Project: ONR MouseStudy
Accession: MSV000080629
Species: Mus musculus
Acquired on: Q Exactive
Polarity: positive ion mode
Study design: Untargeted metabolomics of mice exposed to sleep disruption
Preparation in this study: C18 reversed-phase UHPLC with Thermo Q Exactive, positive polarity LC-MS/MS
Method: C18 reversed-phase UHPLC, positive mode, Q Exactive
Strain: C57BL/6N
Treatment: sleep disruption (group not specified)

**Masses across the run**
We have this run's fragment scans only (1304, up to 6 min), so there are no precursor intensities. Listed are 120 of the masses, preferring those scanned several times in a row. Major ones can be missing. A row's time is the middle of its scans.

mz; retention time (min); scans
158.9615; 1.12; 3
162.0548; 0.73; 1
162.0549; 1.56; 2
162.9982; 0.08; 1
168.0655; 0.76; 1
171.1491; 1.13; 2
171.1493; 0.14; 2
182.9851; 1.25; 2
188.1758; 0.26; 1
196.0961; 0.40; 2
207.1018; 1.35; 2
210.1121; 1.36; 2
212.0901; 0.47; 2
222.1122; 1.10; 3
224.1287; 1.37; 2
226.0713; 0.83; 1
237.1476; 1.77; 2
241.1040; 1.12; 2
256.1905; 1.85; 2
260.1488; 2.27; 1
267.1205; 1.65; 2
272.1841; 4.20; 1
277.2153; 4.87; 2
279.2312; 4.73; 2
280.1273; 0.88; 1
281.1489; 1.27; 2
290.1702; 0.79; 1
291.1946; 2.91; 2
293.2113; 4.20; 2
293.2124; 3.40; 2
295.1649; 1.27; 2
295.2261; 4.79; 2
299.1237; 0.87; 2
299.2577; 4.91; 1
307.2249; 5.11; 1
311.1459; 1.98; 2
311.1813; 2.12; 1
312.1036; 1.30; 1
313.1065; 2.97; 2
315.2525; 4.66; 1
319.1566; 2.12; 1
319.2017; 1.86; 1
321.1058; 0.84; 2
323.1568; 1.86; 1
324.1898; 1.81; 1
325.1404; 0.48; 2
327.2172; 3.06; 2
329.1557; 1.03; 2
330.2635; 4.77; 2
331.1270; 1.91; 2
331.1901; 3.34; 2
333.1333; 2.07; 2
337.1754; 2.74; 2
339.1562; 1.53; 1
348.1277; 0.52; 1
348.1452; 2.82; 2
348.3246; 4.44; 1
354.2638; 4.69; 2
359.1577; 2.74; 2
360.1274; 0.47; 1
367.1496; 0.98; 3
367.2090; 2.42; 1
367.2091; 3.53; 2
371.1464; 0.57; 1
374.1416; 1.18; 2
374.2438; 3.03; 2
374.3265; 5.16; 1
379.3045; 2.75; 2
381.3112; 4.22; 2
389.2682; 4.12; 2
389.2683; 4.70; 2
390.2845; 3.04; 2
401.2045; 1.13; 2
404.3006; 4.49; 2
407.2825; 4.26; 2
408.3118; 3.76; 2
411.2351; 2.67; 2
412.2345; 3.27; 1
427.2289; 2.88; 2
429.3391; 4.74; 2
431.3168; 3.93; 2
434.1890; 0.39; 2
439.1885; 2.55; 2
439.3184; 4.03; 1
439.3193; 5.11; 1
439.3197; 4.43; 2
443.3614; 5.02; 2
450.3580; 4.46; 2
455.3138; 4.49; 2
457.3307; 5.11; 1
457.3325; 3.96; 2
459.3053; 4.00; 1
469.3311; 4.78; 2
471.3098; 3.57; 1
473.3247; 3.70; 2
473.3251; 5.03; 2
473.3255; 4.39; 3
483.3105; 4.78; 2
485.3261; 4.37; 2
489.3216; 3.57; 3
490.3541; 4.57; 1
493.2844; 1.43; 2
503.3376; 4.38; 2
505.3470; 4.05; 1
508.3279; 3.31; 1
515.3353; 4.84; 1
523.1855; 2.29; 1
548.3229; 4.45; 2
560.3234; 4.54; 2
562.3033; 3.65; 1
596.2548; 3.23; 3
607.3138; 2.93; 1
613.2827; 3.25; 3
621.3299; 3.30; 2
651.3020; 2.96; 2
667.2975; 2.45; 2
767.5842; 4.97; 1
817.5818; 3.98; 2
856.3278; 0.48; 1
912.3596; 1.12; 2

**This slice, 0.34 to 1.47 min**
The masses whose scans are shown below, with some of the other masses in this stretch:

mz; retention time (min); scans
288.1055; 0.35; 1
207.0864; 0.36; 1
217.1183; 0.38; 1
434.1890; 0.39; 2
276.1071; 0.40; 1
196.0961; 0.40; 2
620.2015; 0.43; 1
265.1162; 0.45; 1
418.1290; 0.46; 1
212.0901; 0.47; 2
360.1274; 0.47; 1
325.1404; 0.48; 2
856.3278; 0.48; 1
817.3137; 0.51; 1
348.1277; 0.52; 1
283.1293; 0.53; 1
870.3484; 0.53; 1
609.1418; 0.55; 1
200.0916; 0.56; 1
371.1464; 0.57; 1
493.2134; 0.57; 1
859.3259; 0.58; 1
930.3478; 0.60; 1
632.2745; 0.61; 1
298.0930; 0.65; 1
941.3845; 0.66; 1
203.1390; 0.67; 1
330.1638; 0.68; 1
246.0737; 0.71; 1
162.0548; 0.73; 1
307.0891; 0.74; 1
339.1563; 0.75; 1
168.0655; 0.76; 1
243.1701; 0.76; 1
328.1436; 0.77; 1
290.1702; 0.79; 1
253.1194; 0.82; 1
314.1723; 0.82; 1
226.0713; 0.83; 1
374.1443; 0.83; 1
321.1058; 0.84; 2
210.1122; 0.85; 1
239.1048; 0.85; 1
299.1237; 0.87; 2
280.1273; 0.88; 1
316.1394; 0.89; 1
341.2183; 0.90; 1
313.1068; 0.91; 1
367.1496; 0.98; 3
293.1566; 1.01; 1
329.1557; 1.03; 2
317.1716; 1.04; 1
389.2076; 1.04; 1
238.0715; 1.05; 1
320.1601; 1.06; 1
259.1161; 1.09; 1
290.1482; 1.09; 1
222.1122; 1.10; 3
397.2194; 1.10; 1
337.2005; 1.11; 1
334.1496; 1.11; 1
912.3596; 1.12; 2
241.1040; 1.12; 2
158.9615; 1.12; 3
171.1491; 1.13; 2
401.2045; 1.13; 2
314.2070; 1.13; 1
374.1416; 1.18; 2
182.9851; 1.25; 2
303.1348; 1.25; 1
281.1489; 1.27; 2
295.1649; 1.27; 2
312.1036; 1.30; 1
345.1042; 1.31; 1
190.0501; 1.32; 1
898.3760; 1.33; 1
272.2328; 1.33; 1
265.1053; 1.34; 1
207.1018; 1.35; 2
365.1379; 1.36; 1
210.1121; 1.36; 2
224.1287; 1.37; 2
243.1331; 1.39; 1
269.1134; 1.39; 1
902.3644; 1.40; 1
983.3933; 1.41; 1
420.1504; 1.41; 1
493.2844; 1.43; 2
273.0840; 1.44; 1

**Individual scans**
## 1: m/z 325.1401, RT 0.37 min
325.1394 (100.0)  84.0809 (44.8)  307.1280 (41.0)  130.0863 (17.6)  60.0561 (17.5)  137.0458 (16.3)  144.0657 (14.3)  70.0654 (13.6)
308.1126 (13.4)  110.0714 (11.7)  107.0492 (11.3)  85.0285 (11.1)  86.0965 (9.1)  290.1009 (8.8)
Precursor loses NH3 to 308.1126. Tentative composition C15H21N2O6+. A better scan would help confirm this. Confidence 0.82.

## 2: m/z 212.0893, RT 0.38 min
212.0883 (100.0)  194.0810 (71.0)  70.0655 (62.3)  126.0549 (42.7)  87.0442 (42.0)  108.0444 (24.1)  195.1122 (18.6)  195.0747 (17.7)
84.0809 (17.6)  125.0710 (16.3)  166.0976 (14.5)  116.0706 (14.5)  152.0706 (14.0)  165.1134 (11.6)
Ion C8H15NNaO4+, likely [M+Na]+ of C8H15NO4; structure open. Another ion of the same compound would help confirm this. Confidence 0.92.

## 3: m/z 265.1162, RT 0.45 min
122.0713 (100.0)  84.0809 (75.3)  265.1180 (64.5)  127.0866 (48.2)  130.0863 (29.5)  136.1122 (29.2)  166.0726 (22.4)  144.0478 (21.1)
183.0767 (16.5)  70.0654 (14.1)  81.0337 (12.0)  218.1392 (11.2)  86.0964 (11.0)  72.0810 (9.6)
Tentative composition C13H17N2O4+. A better scan would help confirm this. Confidence 0.58.

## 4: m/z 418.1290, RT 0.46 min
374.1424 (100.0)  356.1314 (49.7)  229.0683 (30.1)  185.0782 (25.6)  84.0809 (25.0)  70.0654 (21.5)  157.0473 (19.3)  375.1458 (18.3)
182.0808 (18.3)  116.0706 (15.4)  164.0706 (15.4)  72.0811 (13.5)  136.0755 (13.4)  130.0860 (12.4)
Tentative composition C15H25NNaO11+. Another ion of the same compound would help confirm this. Confidence 0.65.

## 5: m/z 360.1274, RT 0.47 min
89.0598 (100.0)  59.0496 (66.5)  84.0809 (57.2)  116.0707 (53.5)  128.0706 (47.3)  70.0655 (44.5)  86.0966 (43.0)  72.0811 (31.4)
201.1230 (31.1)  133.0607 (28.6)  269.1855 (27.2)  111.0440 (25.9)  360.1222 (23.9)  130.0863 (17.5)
Tentative composition C15H22NO9+. Another ion of the same compound would help confirm this. Confidence 0.68.

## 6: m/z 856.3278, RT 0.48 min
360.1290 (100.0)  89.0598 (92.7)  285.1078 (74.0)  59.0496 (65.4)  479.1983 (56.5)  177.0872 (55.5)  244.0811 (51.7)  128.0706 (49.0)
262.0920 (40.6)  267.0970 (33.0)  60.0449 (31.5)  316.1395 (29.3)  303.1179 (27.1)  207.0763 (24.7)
Fragments with one fitting formula: 89.0598 C4H9O2+, 60.0449 C2H6NO+, 59.0496 C3H7O+. No confident formula. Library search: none.

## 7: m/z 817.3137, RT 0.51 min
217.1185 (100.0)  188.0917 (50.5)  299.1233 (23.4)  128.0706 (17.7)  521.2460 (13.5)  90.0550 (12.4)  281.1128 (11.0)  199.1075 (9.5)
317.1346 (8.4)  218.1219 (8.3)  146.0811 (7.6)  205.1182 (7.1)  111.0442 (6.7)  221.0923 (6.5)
Fragments with one fitting formula: 146.0811 C6H12NO3+, 90.0550 C3H8NO2+. No confident formula. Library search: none.

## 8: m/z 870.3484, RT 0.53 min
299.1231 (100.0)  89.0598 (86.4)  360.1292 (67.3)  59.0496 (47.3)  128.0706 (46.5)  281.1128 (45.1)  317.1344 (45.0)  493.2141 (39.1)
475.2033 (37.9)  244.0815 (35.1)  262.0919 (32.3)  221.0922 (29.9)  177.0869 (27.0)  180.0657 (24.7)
Fragments with one fitting formula: 89.0598 C4H9O2+, 59.0496 C3H7O+. No confident formula. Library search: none.

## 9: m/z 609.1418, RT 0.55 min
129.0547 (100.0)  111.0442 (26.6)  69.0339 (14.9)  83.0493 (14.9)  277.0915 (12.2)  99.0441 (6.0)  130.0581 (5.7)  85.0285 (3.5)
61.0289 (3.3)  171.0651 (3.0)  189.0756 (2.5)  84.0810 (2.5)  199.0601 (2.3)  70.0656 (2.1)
Fragments with one fitting formula: 69.0339 C4H5O+. Ranked ion formulas (unconfirmed): C22H29N2O18+, score 0.13. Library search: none.

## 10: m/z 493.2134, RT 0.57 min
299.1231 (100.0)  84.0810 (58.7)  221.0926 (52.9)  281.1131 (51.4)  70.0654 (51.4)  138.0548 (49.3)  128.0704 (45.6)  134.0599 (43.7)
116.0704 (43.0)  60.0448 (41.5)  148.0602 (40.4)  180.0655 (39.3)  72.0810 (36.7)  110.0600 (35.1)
Assigned ions: 299.1231 C13H19N2O6+, 221.0926 C11H13N2O3+, 84.0810 C5H10N+. [M+H]+ of C19H32N4O11; a weak lead is (NAM)-Aq, CC(=O)NC1C(O)OC(CO)C(O)C1OC(C)C(=O)NC(C)C(=O)NC(CCC(=O)O)C(N)=O or something close to it. Confidence 0.56.
Structure candidates for C19H32N4O11 [M+H]+, most likely first: 36% (NAM)-Aq, CC(=O)NC1C(O)OC(CO)C(O)C1OC(C)C(=O)NC(C)C(=O)NC(CCC(=O)O)C(N)=O; 64% not listed

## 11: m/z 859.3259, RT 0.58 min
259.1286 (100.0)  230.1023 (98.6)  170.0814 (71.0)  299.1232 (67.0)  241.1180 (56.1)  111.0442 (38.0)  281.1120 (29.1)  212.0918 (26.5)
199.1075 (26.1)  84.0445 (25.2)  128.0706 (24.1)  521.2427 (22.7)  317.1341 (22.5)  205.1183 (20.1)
Tentative composition C32H52N8NaO18+. Another ion of the same compound would help confirm this. Confidence 0.58.

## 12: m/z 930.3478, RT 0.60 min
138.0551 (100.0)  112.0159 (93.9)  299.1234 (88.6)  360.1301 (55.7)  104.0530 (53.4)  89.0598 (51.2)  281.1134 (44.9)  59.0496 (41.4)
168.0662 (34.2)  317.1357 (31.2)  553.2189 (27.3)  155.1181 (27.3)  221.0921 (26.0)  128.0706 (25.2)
Fragments with one fitting formula: 168.0662 C8H10NO3+, 89.0598 C4H9O2+, 59.0496 C3H7O+. No confident formula. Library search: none.

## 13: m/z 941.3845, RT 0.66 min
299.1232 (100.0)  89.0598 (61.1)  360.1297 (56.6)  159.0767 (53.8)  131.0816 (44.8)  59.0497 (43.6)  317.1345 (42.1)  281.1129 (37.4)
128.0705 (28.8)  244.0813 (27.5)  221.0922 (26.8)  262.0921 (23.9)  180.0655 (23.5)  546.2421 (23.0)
Fragments with one fitting formula: 89.0598 C4H9O2+, 59.0497 C3H7O+. No confident formula. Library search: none.

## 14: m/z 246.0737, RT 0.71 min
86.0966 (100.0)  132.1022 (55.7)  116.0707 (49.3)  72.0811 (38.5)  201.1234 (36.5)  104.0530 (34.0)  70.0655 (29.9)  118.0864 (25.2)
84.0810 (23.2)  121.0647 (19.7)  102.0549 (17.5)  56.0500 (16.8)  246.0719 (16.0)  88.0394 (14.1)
Assigned ions: 116.0707 C5H10NO2+, 72.0811 C4H10N+, 70.0655 C4H8N+. Tentative composition C11H13NNaO4+.

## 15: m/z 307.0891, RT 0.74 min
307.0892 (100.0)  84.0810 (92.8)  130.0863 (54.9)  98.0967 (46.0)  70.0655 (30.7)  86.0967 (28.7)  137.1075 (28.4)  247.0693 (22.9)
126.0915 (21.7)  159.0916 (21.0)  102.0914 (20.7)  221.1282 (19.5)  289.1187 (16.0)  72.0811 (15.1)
Precursor loses C2H4O2 to 247.0693. Ranked ion formulas (unconfirmed): C15H13F2N2O3+, score 0.80; C9H15N4O8+, score 0.11; C12H16N2NaO6+, score 0.08. If right, neutral C15H12F2N2O3, [M+H]+. Under C15H13F2N2O3+: peaks explained: 247.0693 C13H9F2N2O+, 84.0810 C5H10N+, 70.0655 C4H8N+. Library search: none.

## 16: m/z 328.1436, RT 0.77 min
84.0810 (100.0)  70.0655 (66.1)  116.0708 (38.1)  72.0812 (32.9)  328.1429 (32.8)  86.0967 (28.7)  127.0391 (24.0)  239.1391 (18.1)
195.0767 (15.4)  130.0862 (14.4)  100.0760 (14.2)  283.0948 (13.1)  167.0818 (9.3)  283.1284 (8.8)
Fragments with one fitting formula: 116.0708 C5H10NO2+, 86.0967 C5H12N+, 84.0810 C5H10N+, 72.0812 C4H10N+, 70.0655 C4H8N+. No confident formula. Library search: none.

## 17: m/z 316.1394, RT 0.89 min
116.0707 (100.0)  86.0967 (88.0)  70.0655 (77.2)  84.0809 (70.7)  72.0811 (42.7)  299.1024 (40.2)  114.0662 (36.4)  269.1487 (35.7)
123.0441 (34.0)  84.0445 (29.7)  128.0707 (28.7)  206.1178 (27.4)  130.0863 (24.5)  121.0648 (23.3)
Tentative composition C14H22NO7+. Another ion of the same compound would help confirm this. Confidence 0.57.

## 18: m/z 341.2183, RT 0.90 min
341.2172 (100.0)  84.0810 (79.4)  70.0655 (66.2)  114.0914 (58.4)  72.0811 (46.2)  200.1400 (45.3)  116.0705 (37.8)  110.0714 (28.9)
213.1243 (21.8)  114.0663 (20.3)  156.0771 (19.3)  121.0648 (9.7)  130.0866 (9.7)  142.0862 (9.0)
Peaks explained: 114.0914 C6H12NO+, 84.0810 C5H10N+, 70.0655 C4H8N+. Ion C16H29N4O4+, likely [M+H]+ of C16H28N4O4; structure open. Confidence 0.80.

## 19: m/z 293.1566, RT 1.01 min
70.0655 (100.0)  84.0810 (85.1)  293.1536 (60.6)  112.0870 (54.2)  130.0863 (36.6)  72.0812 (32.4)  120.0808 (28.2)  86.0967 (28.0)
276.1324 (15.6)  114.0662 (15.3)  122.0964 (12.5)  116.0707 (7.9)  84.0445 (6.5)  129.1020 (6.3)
Fragments with one fitting formula: 120.0808 C8H10N+, 86.0967 C5H12N+, 84.0810 C5H10N+, 72.0812 C4H10N+, 70.0655 C4H8N+. No confident formula. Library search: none.

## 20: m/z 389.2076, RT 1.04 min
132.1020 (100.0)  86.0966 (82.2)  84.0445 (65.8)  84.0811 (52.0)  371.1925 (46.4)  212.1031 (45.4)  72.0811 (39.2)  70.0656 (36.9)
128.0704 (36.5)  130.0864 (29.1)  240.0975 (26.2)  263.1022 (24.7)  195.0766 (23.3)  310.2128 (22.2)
Fragments with one fitting formula: 86.0966 C5H12N+, 84.0811 C5H10N+, 84.0445 C4H6NO+, 72.0811 C4H10N+, 70.0656 C4H8N+. No confident formula. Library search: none.

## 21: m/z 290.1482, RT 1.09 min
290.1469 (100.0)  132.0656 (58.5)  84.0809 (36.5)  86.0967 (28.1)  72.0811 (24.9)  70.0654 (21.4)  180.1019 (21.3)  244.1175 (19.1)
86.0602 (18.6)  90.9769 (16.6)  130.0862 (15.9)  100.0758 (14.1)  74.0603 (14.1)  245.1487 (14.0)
Fragments with one fitting formula: 132.0656 C5H10NO3+, 86.0967 C5H12N+, 84.0809 C5H10N+, 72.0811 C4H10N+, 70.0654 C4H8N+. Ranked ion formulas (unconfirmed): C15H20N3O3+, score 0.38. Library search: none.

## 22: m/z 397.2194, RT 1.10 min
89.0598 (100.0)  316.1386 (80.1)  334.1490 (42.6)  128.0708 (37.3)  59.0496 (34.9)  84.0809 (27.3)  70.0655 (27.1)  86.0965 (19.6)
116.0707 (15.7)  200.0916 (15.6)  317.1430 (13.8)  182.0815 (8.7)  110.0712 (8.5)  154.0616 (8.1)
Fragments with one fitting formula: 89.0598 C4H9O2+, 86.0965 C5H12N+, 84.0809 C5H10N+, 70.0655 C4H8N+, 59.0496 C3H7O+. No confident formula. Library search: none.

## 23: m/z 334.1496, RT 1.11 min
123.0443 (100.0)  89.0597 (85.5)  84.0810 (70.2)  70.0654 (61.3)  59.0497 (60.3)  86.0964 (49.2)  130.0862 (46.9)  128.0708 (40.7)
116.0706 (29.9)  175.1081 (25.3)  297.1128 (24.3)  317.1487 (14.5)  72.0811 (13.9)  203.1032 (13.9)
Tentative composition C14H24NO8+. A better scan would help confirm this. Confidence 0.88.

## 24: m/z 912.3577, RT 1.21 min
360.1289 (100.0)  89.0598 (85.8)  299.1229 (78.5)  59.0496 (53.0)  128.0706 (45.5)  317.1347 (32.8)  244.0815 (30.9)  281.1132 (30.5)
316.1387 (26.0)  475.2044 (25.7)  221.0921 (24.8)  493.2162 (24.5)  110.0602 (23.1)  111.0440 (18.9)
Fragments with one fitting formula: 89.0598 C4H9O2+, 59.0496 C3H7O+. No confident formula. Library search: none.

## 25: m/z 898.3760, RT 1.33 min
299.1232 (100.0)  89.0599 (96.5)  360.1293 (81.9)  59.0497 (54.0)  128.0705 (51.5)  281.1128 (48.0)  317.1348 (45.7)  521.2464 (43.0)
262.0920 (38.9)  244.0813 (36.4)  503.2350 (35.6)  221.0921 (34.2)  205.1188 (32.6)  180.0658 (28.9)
Fragments with one fitting formula: 89.0599 C4H9O2+, 59.0497 C3H7O+. No confident formula. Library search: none.

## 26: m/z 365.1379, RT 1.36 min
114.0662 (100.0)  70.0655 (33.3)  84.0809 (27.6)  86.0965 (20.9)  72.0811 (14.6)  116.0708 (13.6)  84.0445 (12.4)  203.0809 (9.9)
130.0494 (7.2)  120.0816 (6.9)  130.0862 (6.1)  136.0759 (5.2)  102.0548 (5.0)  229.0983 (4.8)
Fragments with one fitting formula: 116.0708 C5H10NO2+, 86.0965 C5H12N+, 84.0809 C5H10N+, 72.0811 C4H10N+, 70.0655 C4H8N+. No confident formula. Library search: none.

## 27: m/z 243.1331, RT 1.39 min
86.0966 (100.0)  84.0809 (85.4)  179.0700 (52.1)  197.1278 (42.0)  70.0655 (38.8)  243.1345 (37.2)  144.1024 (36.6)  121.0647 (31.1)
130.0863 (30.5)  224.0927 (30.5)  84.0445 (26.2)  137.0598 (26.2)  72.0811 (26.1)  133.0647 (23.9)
Precursor loses CH2O2 to 197.1278. Assigned ions: 197.1278 C10H17N2O2+, 179.0700 C10H11O3+, 86.0966 C5H12N+, 84.0809 C5H10N+. Tentative composition C11H19N2O4+. May be an in-source fragment. Confidence 0.86.

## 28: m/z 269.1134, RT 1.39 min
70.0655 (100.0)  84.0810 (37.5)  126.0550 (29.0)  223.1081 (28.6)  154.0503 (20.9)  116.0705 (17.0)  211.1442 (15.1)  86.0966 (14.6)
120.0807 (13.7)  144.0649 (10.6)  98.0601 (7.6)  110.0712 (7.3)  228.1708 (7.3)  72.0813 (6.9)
Assigned product ions: 223.1081 C11H15N2O3+, 154.0503 C7H8NO3+, 126.0550 C6H8NO2+, 116.0705 C5H10NO2+, 84.0810 C5H10N+, 70.0655 C4H8N+. Ion C12H17N2O5+, likely [M+H]+ of C12H16N2O5; structure open. Confidence 0.92. Class: Carboxylic acids and derivatives.

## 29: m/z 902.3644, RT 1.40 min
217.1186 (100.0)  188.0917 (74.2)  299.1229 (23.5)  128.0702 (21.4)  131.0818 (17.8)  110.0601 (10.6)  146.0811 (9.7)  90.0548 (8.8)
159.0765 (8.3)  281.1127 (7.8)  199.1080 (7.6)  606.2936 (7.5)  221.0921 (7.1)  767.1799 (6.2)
Fragments with one fitting formula: 146.0811 C6H12NO3+, 90.0548 C3H8NO2+. No confident formula. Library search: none.

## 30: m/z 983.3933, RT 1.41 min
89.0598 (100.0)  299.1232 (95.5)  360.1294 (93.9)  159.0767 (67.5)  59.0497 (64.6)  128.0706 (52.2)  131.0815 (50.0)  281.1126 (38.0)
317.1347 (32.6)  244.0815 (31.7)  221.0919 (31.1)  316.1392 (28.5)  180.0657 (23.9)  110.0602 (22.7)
Fragments with one fitting formula: 89.0598 C4H9O2+, 59.0497 C3H7O+. No confident formula. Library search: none.

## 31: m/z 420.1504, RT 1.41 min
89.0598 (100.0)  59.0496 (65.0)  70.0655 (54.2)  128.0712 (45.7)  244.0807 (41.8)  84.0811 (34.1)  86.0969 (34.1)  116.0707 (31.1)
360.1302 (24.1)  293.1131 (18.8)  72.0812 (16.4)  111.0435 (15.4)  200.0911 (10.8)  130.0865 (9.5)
Precursor loses C2H4O2 to 360.1302. Assigned product ions: 89.0598 C4H9O2+, 59.0496 C3H7O+. Tentative composition C17H26NO11+. Confidence 0.59.

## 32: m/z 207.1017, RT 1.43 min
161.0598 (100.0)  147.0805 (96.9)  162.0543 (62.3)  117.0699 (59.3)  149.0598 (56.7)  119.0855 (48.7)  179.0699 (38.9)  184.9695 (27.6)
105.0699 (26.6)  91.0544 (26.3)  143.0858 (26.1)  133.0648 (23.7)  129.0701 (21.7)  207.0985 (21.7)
Precursor loses C2H4 to 179.0699, C2H6O to 161.0598, C2H4O2 to 147.0805, CH2O2 + H2O to 143.0858. Fragments with one fitting formula: 143.0858 C11H11+, 119.0855 C9H11+, 117.0699 C9H9+, 105.0699 C8H9+, 91.0544 C7H7+. No confident formula. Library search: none.

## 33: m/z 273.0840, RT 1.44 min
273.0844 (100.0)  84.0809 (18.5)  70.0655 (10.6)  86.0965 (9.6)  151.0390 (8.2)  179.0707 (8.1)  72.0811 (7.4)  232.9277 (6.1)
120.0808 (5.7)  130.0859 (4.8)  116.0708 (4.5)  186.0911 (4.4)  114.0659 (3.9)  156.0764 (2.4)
The ion is C12H14N2NaO4+. Another ion of the same compound would help confirm this. Confidence 0.91.

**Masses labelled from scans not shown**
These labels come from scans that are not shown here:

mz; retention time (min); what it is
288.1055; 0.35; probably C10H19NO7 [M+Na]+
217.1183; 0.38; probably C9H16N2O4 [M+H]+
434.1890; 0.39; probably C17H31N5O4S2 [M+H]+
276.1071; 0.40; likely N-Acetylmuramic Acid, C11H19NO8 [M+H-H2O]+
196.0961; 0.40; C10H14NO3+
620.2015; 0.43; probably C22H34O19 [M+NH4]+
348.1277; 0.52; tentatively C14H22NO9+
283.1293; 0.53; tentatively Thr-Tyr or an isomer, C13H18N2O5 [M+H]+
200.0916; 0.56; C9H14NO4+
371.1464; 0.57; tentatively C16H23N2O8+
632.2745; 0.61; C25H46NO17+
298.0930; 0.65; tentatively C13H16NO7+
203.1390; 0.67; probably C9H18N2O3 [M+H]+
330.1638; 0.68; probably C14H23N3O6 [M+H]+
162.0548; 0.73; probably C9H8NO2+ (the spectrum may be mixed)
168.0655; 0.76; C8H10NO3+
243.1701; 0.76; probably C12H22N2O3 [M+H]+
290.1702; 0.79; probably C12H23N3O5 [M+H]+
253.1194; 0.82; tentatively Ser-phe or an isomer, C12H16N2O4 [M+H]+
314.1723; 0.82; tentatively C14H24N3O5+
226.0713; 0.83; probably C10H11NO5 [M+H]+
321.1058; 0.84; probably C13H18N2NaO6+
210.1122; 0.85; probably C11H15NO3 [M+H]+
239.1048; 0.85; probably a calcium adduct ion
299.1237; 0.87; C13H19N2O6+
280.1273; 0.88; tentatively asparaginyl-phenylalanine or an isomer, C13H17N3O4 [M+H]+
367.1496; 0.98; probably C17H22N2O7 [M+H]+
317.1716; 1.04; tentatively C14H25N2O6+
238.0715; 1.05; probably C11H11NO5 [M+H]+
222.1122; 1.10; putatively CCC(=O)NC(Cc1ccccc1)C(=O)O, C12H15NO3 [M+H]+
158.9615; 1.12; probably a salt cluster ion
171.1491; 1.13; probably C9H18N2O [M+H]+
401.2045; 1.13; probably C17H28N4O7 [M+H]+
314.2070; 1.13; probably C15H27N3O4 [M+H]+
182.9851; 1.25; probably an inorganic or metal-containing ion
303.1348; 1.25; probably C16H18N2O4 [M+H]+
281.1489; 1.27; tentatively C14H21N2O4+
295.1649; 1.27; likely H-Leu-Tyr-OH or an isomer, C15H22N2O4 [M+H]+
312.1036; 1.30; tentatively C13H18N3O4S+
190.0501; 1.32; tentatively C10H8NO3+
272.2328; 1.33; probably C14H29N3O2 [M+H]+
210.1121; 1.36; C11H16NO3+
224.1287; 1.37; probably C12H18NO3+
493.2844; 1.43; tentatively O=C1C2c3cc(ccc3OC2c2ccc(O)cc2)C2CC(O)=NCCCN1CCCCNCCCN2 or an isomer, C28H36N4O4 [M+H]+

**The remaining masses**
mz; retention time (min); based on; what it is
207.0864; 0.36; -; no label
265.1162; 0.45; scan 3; tentatively C13H17N2O4+
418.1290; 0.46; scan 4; tentatively C15H25NNaO11+
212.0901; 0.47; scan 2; probably C8H15NO4 [M+Na]+
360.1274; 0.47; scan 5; tentatively C15H22NO9+
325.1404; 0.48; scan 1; tentatively C15H21N2O6+
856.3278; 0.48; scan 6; no label
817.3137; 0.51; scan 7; no label
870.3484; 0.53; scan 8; no label
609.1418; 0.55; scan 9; no label
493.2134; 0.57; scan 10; tentatively (NAM)-Aq or an isomer, C19H32N4O11 [M+H]+
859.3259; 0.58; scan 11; tentatively C32H52N8NaO18+
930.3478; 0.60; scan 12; no label
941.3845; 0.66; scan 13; no label
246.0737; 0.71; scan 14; tentatively C11H13NNaO4+
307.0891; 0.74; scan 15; no label
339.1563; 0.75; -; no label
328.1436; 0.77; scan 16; no label
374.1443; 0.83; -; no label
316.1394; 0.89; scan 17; tentatively C14H22NO7+
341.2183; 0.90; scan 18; probably C16H28N4O4 [M+H]+
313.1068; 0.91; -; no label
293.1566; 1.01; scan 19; no label
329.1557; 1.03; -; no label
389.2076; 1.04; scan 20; no label
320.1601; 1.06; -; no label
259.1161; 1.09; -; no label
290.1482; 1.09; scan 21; no label
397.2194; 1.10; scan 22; no label
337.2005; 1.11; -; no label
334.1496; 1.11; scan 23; tentatively C14H24NO8+
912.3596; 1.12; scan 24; no label
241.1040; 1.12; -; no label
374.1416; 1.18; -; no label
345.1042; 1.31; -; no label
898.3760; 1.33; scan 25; no label
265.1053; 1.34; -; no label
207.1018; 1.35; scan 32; no label
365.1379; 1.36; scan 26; no label
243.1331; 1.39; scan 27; tentatively C11H19N2O4+
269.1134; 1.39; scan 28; probably C12H16N2O5 [M+H]+
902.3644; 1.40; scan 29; no label
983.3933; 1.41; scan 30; no label
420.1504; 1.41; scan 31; tentatively C17H26NO11+
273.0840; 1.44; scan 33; probably C12H14N2NaO4+